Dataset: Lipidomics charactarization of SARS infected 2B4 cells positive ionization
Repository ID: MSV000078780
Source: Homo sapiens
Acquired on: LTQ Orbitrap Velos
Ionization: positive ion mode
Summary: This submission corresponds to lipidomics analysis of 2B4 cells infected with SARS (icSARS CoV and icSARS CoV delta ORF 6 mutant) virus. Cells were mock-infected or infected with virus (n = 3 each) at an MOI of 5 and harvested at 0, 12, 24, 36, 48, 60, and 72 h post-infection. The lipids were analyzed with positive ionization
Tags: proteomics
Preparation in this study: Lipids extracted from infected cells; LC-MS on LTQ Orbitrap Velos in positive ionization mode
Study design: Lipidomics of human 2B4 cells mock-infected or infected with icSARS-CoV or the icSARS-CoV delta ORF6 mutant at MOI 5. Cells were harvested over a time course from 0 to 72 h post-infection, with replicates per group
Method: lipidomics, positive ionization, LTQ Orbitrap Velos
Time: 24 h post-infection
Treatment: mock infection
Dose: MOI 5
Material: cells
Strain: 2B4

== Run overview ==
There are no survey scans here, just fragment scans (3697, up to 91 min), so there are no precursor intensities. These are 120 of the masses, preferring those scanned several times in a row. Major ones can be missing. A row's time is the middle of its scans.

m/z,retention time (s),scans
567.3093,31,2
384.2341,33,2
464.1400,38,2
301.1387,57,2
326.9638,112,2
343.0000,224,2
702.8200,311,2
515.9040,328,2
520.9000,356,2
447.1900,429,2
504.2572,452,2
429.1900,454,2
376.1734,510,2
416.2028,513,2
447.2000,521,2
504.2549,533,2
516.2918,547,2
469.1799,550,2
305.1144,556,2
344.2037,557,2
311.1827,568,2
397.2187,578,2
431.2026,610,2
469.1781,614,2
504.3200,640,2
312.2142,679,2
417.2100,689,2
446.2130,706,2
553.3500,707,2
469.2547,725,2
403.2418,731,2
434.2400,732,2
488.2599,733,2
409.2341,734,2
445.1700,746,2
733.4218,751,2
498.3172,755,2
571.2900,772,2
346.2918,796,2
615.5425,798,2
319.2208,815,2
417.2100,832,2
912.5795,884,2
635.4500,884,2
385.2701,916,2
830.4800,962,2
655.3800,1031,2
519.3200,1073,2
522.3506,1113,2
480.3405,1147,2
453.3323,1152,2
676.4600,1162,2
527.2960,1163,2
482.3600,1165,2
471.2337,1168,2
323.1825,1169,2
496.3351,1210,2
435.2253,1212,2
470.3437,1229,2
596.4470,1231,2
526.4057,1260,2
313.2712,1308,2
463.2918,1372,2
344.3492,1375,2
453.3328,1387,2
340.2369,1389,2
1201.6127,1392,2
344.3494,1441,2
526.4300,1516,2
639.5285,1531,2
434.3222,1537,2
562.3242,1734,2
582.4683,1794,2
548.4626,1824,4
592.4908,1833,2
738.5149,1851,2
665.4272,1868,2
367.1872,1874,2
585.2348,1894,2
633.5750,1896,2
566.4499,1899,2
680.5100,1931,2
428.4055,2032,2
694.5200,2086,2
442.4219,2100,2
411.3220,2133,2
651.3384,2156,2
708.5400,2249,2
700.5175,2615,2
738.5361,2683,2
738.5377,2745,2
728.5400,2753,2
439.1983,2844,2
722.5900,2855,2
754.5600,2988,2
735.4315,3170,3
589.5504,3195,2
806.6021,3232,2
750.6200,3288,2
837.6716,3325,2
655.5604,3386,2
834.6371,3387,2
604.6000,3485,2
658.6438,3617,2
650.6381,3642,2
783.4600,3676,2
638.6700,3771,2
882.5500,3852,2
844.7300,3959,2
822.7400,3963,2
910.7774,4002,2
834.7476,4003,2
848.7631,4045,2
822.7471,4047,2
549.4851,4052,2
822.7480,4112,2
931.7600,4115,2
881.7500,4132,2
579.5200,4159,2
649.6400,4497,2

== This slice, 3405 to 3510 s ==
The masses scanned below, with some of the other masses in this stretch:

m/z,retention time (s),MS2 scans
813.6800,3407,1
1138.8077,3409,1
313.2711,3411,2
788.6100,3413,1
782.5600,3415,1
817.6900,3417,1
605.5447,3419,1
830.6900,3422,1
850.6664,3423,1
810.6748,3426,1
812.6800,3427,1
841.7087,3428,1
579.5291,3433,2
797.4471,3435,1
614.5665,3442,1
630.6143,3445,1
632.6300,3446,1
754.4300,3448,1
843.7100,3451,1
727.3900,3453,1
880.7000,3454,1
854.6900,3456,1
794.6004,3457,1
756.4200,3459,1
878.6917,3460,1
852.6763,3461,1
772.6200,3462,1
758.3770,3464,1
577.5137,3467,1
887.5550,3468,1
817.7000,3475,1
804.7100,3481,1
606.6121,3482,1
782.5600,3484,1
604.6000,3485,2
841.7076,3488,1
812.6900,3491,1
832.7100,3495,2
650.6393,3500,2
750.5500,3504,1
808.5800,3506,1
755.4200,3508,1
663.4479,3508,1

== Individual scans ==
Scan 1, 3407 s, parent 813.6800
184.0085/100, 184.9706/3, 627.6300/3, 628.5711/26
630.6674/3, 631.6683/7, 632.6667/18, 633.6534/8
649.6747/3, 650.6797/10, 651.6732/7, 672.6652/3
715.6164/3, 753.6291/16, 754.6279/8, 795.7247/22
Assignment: Tentative composition C47H94N2O6P+. This scan alone may not settle the call.

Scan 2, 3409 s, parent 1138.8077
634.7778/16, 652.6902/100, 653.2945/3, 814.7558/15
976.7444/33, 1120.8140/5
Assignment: Likely formula C60H115NO18 ([M+H]+, ion C60H116NO18+). This scan alone may not settle the call. (p = 0.75).
Ranked candidates for C60H115NO18 [M+H]+:
  0.12 Gb3Cer d18:0/24:0, CCCCCCCCCCCCCCCCCCCCCCCC(=O)NC(COC1OC(CO)C(OC2OC(CO)C(OC3OC(CO)C(O)C(O)C3O)C(O)C2O)C(O)C1O)C(O)CCCCCCCCCCCCCCC
  0.05 iGb3Cer d18:0/24:0, CCCCCCCCCCCCCCCCCCCCCCCC(=O)NC(COC1OC(CO)C(OC2OC(CO)C(O)C(OC3OC(CO)C(O)C(O)C3O)C2O)C(O)C1O)C(O)CCCCCCCCCCCCCCC
  0.83 none of these
Assigned peaks:
  652.6902: C43H90NO2+

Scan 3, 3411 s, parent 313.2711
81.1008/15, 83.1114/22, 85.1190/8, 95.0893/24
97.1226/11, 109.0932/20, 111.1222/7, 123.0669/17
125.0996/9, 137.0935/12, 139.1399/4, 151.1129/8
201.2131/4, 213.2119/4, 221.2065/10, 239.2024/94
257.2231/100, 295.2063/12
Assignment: Tentative composition C19H37O3+. Some main peaks are unassigned, so the spectrum may be mixed.

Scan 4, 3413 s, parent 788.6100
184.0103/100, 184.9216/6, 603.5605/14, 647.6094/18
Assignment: Tentative composition C44H87NO8P+. This scan alone may not settle the call.

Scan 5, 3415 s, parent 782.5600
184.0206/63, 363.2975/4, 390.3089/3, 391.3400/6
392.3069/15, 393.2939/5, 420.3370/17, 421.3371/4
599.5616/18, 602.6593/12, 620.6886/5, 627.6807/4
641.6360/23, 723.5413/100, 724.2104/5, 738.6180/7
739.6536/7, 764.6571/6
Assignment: Tentative composition C42H82NNaO8P+. Some main peaks are unassigned, so the spectrum may be mixed.

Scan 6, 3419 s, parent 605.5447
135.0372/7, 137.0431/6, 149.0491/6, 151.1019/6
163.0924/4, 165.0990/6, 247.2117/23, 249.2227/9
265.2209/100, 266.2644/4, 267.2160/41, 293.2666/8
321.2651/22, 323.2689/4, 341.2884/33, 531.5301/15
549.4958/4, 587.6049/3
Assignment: Composition C39H73O4+; not identified further. This scan alone may not settle the call.

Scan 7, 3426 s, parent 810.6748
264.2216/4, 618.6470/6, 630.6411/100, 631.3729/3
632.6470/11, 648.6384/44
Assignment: Composition C48H92NO8+; not identified further. This scan alone may not settle the call.

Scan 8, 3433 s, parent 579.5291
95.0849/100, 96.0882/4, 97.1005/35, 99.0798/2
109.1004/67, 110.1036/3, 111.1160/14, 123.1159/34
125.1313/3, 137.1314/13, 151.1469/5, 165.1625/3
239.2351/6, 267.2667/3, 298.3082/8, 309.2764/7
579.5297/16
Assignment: Tentative composition C37H71O4+.
Assigned peaks:
  579.5297: precursor
  309.2764: C20H37O2+
  239.2351: C16H31O+
  151.1469: C11H19+
  137.1314: C10H17+
  123.1159: C9H15+
  111.1160: C8H15+
  109.1004: C8H13+
  97.1005: C7H13+
  95.0849: C7H11+

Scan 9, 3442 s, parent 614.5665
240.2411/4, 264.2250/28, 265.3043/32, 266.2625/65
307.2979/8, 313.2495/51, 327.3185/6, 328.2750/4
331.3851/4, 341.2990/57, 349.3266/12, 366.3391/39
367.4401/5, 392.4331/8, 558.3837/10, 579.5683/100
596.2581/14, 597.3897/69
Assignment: Tentative composition C37H76NO5+.

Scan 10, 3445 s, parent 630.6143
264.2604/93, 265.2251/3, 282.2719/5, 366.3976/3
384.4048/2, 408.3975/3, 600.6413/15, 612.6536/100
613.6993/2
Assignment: Composition C42H80NO2+; not identified further. This scan alone may not settle the call. Some main peaks are unassigned, so the spectrum may be mixed.

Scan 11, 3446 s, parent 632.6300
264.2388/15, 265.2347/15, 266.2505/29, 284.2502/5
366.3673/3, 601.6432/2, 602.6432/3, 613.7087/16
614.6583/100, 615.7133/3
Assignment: Tentative composition C42H82NO2+. This scan alone may not settle the call. Some main peaks are unassigned, so the spectrum may be mixed.

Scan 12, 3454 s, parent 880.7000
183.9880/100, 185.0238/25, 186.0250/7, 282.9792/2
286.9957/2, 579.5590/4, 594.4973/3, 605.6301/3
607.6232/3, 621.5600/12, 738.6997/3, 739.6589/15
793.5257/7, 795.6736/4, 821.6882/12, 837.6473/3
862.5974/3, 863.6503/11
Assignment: Tentative composition C52H97NO7P+. What was isolated is the M+2 isotope of that ion.

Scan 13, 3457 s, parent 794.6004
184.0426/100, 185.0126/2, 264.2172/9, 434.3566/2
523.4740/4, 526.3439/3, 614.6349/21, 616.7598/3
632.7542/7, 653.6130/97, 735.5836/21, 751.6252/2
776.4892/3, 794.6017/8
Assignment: Likely formula C46H84NO7P ([M+H]+, ion C46H85NO7P+). This scan alone may not settle the call. (p = 0.73).
Assigned peaks:
  794.6017: precursor
  735.5836: C44H82NO5P+•

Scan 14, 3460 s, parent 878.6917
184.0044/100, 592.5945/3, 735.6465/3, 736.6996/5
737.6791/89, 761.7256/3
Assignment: Tentative composition C52H97NO7P+. This scan alone may not settle the call.

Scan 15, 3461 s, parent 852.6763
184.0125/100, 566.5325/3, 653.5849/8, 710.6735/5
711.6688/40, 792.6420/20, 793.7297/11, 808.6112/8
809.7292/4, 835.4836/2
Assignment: Tentative composition C50H95NO7P+. This scan alone may not settle the call. (p = 0.83).
Assigned peaks:
  808.6112: C47H87NO7P+ (loss of C3H8)
  710.6735: C48H88NO2+

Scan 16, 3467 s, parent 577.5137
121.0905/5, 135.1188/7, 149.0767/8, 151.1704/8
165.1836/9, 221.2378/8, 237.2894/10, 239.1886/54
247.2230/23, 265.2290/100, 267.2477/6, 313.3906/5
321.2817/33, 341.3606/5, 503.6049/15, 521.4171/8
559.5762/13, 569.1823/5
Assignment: Composition C37H69O4+; not identified further. This scan alone may not settle the call.

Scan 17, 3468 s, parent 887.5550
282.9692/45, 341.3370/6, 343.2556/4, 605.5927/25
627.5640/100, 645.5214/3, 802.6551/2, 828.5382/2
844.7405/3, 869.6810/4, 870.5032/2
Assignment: Probably PI 38:4, C47H83O13P, as [M+H]+. This scan alone may not settle the call. (p = 0.73).
Assigned peaks:
  627.5640: C42H75O3+

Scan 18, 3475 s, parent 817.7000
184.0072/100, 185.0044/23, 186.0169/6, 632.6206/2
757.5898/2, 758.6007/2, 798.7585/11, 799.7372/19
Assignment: Tentative composition C47H96N2O6P+. What was isolated is the M+2 isotope of that ion.

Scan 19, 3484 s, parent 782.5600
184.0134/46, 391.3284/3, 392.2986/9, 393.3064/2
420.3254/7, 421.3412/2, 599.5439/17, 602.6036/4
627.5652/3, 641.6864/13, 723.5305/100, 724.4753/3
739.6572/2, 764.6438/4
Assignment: Tentative composition C42H82NNaO8P+. This scan alone may not settle the call.

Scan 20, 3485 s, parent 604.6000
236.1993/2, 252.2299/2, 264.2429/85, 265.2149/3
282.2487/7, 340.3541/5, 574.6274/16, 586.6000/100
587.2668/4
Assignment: Composition C40H78NO2+; not identified further. This scan alone may not settle the call. Some main peaks are unassigned, so the spectrum may be mixed.

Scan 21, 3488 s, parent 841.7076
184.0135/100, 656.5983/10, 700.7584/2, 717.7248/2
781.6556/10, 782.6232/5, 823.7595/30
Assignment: A weak lead: SM 44:2;O2, C49H97N2O6P, [M+H]+. This scan alone may not settle the call. (p = 0.66).
Assigned peaks:
  781.6556: C46H90N2O5P+ (loss of C3H8O)
  184.0135: C7H7NO3P+

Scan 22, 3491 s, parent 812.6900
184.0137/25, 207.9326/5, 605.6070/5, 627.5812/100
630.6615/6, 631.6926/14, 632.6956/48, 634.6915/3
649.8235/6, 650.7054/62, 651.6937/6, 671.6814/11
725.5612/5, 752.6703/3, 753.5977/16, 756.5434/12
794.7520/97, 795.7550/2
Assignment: Tentative composition C48H94NO8+. This scan alone may not settle the call.

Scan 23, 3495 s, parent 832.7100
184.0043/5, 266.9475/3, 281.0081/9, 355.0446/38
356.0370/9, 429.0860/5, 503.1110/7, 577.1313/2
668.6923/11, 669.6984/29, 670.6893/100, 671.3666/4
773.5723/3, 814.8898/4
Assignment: Tentative composition C48H96NO9+. What was isolated is the M+2 isotope of that ion.

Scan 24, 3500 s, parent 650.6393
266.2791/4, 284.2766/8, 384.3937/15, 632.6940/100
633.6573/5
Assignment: Composition C42H84NO3+; not identified further. This scan alone may not settle the call.

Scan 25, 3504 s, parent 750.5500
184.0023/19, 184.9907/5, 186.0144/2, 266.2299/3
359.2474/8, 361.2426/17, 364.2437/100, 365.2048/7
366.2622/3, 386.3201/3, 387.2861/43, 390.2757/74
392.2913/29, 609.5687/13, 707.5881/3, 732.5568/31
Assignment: Ranked ion formulas (unconfirmed): C40H82NO7P2+ 0.63. If right, neutral C40H81NO7P2, [M+H]+. If C40H82NO7P2+: peaks explained: 392.2913 C27H38NO+, 390.2757 C27H36NO+, 387.2861 C25H39O3+, 364.2437 C21H34NO4+.

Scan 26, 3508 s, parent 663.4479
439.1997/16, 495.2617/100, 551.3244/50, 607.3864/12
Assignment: Likely Tris(2,4-di-tert-butylphenyl)phosphate, CC(C)(C)c1ccc(OP(=O)(Oc2ccc(C(C)(C)C)cc2C(C)(C)C)Oc2ccc(C(C)(C)C)cc2C(C)(C)C)c(C(C)(C)C)c1 or a close isomer (C42H63O4P, [M+H]+). (p = 0.75).
Ranked candidates for C42H63O4P [M+H]+:
  0.40 Tris(2,4-di-tert-butylphenyl)phosphate, CC(C)(C)c1ccc(OP(=O)(Oc2ccc(C(C)(C)C)cc2C(C)(C)C)Oc2ccc(C(C)(C)C)cc2C(C)(C)C)c(C(C)(C)C)c1
  0.04 tris(3,5-ditert-butylphenyl) phosphate, CC(C)(C)c1cc(OP(=O)(Oc2cc(C(C)(C)C)cc(C(C)(C)C)c2)Oc2cc(C(C)(C)C)cc(C(C)(C)C)c2)cc(C(C)(C)C)c1
  0.56 none of these
Assigned peaks:
  607.3864: C38H56O4P+ (loss of C4H8)
  551.3244: C34H48O4P+
  495.2617: C30H40O4P+
  439.1997: C26H32O4P+

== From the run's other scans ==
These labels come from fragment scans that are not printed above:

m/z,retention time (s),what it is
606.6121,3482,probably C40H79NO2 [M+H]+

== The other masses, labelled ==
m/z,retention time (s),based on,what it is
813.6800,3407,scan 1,tentatively C47H94N2O6P+
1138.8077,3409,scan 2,probably C60H115NO18 [M+H]+
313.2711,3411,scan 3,tentatively C19H37O3+ (the spectrum may be mixed)
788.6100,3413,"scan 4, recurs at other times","tentatively C44H87NO8P+ (perhaps background, or a peak's tail)"
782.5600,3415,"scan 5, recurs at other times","tentatively C42H82NNaO8P+ (the spectrum may be mixed) (perhaps background, or a peak's tail)"
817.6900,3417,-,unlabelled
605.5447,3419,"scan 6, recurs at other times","probably C39H73O4+ (perhaps background, or a peak's tail)"
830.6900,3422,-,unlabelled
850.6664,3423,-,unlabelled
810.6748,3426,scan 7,probably C48H92NO8+
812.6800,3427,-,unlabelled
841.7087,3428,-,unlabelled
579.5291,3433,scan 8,tentatively C37H71O4+
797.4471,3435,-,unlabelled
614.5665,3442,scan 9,tentatively C37H76NO5+
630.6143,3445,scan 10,probably C42H80NO2+ (the spectrum may be mixed)
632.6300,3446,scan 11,tentatively C42H82NO2+ (the spectrum may be mixed)
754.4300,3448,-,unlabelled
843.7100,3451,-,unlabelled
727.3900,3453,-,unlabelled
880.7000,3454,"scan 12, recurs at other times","perhaps an isotope peak of C52H97NO7P+ (perhaps background, or a peak's tail)"
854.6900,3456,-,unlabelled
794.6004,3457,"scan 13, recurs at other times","probably C46H84NO7P [M+H]+ (perhaps background, or a peak's tail)"
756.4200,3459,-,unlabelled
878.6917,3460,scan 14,tentatively C52H97NO7P+
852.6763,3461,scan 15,tentatively C50H95NO7P+
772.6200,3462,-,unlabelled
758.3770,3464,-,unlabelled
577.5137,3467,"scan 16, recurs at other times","probably C37H69O4+ (perhaps background, or a peak's tail)"
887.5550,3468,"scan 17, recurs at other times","likely PI 38:4, C47H83O13P [M+H]+ (perhaps background, or a peak's tail)"
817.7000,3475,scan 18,perhaps an isotope peak of C47H96N2O6P+
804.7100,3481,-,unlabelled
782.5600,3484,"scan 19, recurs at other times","tentatively C42H82NNaO8P+ (perhaps background, or a peak's tail)"
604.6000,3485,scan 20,probably C40H78NO2+ (the spectrum may be mixed)
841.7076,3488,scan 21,"tentatively SM 44:2;O2, C49H97N2O6P [M+H]+"
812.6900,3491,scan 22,tentatively C48H94NO8+
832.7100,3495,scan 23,perhaps an isotope peak of C48H96NO9+
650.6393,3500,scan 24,probably C42H84NO3+
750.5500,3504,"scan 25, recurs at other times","unlabelled (perhaps background, or a peak's tail)"
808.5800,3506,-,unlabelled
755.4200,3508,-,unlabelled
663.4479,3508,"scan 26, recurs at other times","likely Tris(2,4-di-tert-butylphenyl)phosphate or an isomer, C42H63O4P [M+H]+, usually a lab contaminant (perhaps background, or a peak's tail)"